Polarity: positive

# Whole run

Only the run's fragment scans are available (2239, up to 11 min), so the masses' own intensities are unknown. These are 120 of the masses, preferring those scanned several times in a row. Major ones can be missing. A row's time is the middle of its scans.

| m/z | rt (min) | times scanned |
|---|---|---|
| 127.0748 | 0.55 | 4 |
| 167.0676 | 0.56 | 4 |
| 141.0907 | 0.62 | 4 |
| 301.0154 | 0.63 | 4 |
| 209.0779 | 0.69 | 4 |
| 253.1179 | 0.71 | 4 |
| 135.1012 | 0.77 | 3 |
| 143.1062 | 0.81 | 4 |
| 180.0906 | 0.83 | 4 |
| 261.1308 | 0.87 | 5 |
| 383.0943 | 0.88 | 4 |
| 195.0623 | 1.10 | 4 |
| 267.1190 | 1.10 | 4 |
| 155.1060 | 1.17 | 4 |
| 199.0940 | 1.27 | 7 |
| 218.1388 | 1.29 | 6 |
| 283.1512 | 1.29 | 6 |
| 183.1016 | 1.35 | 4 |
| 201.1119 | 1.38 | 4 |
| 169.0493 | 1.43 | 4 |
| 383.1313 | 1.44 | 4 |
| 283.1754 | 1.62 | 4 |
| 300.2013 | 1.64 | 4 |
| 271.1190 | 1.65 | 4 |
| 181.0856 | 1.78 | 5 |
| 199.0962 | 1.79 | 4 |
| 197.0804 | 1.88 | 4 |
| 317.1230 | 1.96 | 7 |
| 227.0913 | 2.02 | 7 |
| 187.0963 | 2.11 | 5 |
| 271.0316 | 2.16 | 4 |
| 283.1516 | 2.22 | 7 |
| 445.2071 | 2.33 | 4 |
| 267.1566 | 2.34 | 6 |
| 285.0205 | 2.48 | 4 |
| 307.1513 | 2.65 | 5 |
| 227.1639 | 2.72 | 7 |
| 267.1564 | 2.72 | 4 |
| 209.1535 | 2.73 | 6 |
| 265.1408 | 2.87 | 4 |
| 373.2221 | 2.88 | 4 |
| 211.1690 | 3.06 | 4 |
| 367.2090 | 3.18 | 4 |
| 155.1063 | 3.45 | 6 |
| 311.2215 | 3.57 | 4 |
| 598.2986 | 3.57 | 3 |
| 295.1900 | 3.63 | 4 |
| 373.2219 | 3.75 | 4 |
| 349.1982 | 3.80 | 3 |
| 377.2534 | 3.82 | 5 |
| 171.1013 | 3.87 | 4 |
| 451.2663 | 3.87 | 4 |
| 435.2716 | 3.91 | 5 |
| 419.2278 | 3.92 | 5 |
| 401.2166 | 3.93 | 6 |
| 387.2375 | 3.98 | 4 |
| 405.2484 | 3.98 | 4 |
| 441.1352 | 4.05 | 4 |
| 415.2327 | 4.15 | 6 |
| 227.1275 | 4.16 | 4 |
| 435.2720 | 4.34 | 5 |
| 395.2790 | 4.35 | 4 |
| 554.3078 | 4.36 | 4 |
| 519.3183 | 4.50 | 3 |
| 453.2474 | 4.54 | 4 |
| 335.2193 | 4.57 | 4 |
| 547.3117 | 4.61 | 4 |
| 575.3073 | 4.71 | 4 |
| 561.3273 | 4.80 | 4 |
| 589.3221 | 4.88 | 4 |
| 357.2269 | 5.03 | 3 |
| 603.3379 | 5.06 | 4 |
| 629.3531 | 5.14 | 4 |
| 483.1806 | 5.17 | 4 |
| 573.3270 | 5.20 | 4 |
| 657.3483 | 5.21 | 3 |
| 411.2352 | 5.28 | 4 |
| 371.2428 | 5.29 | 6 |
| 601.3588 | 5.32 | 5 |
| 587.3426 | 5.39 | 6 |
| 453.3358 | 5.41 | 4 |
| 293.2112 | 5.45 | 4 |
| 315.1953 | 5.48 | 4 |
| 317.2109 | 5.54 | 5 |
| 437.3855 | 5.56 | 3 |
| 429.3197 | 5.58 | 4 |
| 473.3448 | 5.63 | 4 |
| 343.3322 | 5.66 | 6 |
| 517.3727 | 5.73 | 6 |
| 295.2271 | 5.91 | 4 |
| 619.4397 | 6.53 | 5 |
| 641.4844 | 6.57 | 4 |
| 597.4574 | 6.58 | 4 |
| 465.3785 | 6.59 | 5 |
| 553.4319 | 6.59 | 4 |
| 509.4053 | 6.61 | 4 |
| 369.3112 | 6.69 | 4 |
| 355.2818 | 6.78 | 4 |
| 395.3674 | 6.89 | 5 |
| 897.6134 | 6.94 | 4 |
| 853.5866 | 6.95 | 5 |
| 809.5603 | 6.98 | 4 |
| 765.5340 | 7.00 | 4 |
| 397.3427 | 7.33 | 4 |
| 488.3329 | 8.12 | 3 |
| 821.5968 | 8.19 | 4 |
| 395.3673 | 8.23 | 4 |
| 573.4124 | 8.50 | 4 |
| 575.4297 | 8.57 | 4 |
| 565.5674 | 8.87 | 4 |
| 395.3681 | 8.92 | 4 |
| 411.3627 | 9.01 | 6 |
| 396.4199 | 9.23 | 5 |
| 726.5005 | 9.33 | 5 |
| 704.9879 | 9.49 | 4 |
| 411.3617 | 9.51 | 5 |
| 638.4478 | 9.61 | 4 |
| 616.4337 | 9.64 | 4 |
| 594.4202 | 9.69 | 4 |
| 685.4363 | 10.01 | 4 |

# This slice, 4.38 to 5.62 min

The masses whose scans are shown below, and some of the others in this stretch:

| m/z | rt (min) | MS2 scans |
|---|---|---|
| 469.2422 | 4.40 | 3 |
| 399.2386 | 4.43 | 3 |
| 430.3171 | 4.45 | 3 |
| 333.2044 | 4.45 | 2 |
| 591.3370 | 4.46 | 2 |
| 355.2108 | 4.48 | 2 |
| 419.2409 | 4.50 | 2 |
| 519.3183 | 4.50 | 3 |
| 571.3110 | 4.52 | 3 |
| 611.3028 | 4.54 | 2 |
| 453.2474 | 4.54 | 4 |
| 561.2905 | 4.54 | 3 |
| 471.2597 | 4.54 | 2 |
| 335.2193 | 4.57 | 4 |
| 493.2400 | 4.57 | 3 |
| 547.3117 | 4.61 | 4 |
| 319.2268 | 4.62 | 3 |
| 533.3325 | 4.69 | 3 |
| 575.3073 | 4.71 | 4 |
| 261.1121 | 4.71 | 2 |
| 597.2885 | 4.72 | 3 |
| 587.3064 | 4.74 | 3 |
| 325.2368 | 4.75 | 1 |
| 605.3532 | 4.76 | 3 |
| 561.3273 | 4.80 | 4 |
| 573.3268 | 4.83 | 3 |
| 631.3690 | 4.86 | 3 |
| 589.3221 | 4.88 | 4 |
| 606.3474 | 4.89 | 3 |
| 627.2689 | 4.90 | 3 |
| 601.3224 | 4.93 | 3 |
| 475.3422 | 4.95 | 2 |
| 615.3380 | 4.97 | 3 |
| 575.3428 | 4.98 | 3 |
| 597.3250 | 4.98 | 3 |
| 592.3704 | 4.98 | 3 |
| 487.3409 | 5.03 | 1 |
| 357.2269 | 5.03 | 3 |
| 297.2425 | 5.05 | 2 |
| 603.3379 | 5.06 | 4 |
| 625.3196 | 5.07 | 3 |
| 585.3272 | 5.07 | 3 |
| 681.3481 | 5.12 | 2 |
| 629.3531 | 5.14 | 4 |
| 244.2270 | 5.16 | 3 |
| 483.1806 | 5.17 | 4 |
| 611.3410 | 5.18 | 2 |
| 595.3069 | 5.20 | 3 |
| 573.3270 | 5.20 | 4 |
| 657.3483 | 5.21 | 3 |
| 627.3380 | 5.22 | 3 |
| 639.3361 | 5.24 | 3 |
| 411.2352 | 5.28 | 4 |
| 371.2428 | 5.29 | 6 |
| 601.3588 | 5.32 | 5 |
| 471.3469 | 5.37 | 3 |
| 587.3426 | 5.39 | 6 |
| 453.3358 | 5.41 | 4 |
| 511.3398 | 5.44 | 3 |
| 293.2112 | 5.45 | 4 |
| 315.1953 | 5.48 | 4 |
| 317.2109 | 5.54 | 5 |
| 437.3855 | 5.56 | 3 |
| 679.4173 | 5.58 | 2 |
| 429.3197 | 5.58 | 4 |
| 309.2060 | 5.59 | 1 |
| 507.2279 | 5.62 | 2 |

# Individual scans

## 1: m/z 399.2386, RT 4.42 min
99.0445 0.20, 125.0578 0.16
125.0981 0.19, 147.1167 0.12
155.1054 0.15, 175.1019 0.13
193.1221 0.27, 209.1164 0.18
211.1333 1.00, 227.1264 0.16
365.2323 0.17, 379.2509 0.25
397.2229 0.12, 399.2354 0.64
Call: Best ion formula, uncertain: C21H35O7+. This scan alone may not settle the call.

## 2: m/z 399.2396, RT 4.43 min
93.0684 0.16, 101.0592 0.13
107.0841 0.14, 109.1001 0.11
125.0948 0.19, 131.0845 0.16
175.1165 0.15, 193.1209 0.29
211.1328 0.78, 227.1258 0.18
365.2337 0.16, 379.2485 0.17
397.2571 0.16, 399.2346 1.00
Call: Low-mass fragments fit 101.0592 C5H9O2+. Formula: undetermined. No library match.

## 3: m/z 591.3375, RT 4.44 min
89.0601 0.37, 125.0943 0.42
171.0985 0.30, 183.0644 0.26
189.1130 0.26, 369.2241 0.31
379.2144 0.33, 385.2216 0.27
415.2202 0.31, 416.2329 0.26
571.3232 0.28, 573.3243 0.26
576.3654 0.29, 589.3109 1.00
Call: Precursor loses H2O to 573.3243. Formula: undetermined. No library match.

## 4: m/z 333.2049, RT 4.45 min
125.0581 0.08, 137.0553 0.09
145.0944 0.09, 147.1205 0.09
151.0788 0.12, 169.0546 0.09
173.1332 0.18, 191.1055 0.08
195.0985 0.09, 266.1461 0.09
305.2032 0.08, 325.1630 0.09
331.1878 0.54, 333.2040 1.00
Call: The ion is C20H29O4+. This scan alone may not settle the call.

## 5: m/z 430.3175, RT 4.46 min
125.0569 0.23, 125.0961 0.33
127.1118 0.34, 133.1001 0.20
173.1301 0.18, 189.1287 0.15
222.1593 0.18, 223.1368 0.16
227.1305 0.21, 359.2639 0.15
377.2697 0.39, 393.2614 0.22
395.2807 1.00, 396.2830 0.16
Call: Low-mass fragments fit 127.1118 C8H15O+, 125.0961 C8H13O+. Formula: undetermined. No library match.

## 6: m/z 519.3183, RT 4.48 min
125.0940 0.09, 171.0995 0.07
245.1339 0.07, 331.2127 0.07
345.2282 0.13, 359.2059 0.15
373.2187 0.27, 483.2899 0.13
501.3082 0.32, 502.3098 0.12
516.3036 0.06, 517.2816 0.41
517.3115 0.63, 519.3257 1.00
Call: Formula: undetermined. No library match.

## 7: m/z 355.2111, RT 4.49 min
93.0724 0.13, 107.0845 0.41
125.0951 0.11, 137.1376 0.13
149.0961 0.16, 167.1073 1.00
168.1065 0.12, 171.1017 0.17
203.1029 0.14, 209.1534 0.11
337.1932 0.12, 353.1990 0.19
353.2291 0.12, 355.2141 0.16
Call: Best ion formula, uncertain: C19H31O6+.

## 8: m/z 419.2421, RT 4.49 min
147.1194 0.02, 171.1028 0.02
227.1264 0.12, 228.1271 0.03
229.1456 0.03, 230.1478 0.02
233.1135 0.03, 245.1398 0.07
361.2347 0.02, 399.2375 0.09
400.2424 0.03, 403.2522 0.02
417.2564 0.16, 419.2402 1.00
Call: Formula: undetermined. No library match.

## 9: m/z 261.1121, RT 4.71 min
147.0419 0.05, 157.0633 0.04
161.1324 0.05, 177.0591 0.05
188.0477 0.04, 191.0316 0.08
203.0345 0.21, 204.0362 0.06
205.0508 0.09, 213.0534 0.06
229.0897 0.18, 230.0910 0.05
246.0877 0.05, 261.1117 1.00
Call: The ion is C15H17O4+.

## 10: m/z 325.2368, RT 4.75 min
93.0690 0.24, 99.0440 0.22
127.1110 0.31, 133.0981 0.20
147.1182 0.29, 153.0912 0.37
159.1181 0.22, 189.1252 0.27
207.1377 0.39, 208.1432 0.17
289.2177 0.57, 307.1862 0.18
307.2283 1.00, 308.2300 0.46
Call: Best ion formula, uncertain: C19H33O4+.

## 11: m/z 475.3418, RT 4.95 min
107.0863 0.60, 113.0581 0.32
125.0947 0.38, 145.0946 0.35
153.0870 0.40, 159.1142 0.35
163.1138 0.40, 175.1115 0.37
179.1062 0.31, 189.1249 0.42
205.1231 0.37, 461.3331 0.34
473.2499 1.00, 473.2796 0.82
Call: The ion is C29H47O5+. Much of the strong signal is not assigned to this ion.

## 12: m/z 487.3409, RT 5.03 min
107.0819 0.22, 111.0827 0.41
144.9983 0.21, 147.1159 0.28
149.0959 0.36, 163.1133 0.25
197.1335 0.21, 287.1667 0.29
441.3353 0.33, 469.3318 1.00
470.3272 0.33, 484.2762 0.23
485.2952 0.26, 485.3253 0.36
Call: The ion is C30H47O5+.

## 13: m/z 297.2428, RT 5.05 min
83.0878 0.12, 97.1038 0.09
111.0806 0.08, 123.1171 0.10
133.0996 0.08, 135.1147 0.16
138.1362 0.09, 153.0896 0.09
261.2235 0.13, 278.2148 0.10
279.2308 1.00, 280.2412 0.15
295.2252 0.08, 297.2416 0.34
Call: The ion is C18H33O3+. (p = 0.96).
Peaks: 297.2416 C18H33O3+ precursor; 279.2308 C18H31O2+ loss of H2O; 153.0896 C9H13O2+; 123.1171 C9H15+; 111.0806 C7H11O+

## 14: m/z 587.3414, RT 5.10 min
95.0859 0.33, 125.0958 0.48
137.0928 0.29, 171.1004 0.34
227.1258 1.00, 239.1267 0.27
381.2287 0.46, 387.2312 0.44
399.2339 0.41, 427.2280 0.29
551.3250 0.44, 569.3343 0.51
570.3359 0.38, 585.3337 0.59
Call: Low-mass fragments fit 125.0958 C8H13O+. Formula: undetermined. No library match.

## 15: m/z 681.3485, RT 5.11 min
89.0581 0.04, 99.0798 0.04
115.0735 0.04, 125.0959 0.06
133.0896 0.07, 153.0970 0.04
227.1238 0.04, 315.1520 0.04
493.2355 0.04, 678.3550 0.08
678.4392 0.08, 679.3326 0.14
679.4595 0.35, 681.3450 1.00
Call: Low-mass fragments fit 125.0959 C8H13O+, 99.0798 C6H11O+. Formula: undetermined. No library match.

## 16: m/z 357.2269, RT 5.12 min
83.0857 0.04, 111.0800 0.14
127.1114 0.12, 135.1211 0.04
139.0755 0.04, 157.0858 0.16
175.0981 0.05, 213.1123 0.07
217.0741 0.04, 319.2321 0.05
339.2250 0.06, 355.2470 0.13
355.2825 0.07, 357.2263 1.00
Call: Best ion formula, uncertain: C19H33O6+.

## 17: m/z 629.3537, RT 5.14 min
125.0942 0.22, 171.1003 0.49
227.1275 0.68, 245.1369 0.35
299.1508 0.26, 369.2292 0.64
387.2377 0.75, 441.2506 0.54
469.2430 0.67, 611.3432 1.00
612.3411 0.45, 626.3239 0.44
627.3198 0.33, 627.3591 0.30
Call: Candidate ion formulas, none certain: C33H49N4O8+ 0.24. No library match.

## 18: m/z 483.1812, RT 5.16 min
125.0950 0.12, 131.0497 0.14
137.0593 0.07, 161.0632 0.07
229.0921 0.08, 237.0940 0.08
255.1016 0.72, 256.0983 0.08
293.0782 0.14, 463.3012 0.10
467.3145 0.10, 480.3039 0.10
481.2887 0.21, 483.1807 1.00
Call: Low-mass fragments fit 137.0593 C8H9O2+. Formula: undetermined. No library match.

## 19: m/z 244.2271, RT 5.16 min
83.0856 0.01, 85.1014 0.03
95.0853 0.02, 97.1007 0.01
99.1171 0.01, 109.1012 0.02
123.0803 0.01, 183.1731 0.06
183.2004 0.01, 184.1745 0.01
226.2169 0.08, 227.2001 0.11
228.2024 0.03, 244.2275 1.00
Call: The ion is C14H30NO2+. (p = 1.00).
Peaks: 244.2275 C14H30NO2+ precursor; 227.2001 C14H27O2+ loss of NH3; 183.1731 C12H23O+ loss of C2H7NO; 123.0803 C8H11O+; 109.1012 C8H13+; 99.1171 C7H15+; 97.1007 C7H13+; 95.0853 C7H11+; 85.1014 C6H13+; 83.0856 C6H11+

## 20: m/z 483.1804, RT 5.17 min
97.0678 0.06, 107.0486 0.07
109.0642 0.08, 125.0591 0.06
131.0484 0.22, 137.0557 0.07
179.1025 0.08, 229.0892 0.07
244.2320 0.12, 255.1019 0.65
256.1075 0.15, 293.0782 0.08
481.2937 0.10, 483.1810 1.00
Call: Low-mass fragments fit 131.0484 C9H7O+, 125.0591 C7H9O2+, 109.0642 C7H9O+, 107.0486 C7H7O+. Formula: undetermined. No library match.

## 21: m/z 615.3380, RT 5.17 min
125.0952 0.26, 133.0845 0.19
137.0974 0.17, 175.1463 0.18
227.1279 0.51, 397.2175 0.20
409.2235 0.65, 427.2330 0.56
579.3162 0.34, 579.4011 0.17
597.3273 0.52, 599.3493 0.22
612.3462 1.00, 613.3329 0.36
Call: Precursor loses H2O to 597.3273, 2 H2O to 579.3162. Formula: undetermined. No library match.

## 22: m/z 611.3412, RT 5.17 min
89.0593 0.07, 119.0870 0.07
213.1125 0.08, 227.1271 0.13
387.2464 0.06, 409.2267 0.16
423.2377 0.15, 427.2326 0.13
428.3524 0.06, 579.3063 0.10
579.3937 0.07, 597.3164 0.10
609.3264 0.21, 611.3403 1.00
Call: Low-mass fragments fit 89.0593 C4H9O2+. Formula: undetermined. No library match.

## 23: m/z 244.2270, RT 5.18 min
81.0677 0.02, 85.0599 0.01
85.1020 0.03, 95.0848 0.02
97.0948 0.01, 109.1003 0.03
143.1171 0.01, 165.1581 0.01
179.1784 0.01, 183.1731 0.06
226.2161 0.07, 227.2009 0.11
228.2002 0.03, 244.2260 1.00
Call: Best ion formula, uncertain: C14H30NO2+. This scan alone may not settle the call.

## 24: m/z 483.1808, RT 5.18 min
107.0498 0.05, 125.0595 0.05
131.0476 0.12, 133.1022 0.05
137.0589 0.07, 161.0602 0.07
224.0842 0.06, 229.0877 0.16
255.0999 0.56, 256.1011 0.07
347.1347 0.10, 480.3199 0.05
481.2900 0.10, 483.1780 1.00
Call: Low-mass fragments fit 125.0595 C7H9O2+. Formula: undetermined. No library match.

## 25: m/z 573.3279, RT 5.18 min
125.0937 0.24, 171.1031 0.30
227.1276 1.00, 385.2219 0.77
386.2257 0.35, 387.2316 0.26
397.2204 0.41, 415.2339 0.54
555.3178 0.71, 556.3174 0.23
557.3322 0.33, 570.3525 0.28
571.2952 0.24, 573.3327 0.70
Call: Candidate ion formulas, none certain: C30H45N4O7+ 0.23. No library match.

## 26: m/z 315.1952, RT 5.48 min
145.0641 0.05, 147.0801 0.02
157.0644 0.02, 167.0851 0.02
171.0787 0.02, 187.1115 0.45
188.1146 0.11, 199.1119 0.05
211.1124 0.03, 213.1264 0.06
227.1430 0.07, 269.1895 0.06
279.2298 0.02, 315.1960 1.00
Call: Level 3: C20H26O3 | [M+H]+ | 1,4a-dimethyl-9-oxo-7-propan-2-yl-3,4,10,10a-tetrahydro-2H-phenanthrene-1-carboxylic acid or isomer | CC1(C(=O)O)CCCC2(C)c3ccc(C(C)C)cc3C(=O)CC12.
Peaks: 315.1960 C20H27O3+ precursor; 269.1895 C19H25O+ loss of CH2O2; 227.1430 C16H19O+ loss of C4H8O2; 213.1264 C15H17O+; 199.1119 C14H15O+; 187.1115 C13H15O+; 157.0644 C11H9O+; 147.0801 C10H11O+; 145.0641 C10H9O+

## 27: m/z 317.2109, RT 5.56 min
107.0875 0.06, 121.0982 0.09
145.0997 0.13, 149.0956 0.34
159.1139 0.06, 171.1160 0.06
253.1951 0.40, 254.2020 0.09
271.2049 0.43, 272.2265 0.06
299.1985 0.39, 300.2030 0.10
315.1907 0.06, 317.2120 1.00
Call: The ion is C20H29O3+. (p = 1.00).
Peaks: 317.2120 C20H29O3+ precursor; 271.2049 C19H27O+ loss of CH2O2; 254.2020 C19H26+•; 253.1951 C19H25+ loss of CH2O2 + H2O; 171.1160 C13H15+; 149.0956 C10H13O+

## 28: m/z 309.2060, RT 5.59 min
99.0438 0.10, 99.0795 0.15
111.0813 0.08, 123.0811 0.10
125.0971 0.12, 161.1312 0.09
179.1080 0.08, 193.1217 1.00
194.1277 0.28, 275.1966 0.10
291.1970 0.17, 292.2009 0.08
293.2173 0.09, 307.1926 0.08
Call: The ion is C18H29O4+. (p = 0.98).
Peaks: 193.1217 C12H17O2+; 161.1312 C12H17+; 99.0795 C6H11O+; 99.0438 C5H7O2+

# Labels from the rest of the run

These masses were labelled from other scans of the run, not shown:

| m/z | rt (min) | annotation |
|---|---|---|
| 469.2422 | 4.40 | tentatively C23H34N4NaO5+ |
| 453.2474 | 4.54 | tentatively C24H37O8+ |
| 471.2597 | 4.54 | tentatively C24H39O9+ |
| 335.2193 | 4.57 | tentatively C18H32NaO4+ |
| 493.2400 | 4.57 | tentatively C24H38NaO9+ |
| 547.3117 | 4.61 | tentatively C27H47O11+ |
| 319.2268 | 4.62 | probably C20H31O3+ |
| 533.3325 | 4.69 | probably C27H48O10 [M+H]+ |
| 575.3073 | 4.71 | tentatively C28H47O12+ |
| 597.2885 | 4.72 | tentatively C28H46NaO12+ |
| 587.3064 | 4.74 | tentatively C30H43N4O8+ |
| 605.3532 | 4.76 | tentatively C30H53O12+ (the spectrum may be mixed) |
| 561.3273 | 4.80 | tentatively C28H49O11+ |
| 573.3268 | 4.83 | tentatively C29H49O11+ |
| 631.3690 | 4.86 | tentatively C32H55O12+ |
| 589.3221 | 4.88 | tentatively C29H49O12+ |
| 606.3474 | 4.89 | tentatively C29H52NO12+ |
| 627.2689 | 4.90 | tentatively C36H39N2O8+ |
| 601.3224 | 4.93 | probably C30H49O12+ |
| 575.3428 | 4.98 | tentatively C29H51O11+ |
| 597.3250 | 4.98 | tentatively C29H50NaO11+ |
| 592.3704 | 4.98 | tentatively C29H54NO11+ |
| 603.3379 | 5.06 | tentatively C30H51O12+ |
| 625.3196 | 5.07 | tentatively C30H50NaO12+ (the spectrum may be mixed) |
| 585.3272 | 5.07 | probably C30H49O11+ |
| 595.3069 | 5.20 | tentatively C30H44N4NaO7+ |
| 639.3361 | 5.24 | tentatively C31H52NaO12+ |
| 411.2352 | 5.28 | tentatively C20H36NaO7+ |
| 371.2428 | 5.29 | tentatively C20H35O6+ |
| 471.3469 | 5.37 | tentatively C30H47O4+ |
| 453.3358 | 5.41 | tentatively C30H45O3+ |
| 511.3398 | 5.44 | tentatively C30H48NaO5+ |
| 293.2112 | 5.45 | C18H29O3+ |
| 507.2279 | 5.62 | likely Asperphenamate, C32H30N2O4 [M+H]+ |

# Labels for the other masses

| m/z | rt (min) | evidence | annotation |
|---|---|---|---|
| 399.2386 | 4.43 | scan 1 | tentatively C21H35O7+ |
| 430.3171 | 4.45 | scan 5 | unlabelled |
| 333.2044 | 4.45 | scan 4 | probably C20H29O4+ |
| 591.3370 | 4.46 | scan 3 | unlabelled |
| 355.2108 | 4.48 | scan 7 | tentatively C19H31O6+ |
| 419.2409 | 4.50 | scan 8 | unlabelled |
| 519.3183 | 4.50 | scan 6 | unlabelled |
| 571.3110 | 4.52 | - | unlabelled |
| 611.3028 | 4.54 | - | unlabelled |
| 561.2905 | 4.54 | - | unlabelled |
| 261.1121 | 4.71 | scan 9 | probably C15H17O4+ |
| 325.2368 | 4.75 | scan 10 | tentatively C19H33O4+ |
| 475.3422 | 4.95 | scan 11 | probably C29H47O5+ (the spectrum may be mixed) |
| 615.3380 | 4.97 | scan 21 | unlabelled |
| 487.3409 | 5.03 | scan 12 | probably C30H47O5+ |
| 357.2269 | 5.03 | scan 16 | tentatively C19H33O6+ |
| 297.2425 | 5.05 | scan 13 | C18H33O3+ |
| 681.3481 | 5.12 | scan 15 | unlabelled |
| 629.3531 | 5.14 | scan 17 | unlabelled |
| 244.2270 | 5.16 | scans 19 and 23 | C14H30NO2+ |
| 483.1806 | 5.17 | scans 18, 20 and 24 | unlabelled |
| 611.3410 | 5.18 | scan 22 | unlabelled |
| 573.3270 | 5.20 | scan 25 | unlabelled |
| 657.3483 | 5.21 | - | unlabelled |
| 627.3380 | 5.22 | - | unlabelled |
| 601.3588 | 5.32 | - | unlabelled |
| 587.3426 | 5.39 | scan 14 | unlabelled |
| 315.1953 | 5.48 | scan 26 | tentatively 1,4a-dimethyl-9-oxo-7-propan-2-yl-3,4,10,10a-tetrahydro-2H-phenanthrene-1-carboxylic acid or an isomer, C20H26O3 [M+H]+ |
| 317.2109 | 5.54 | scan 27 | C20H29O3+ |
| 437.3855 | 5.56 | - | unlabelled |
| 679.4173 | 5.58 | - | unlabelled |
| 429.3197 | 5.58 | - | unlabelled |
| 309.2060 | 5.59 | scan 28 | C18H29O4+ |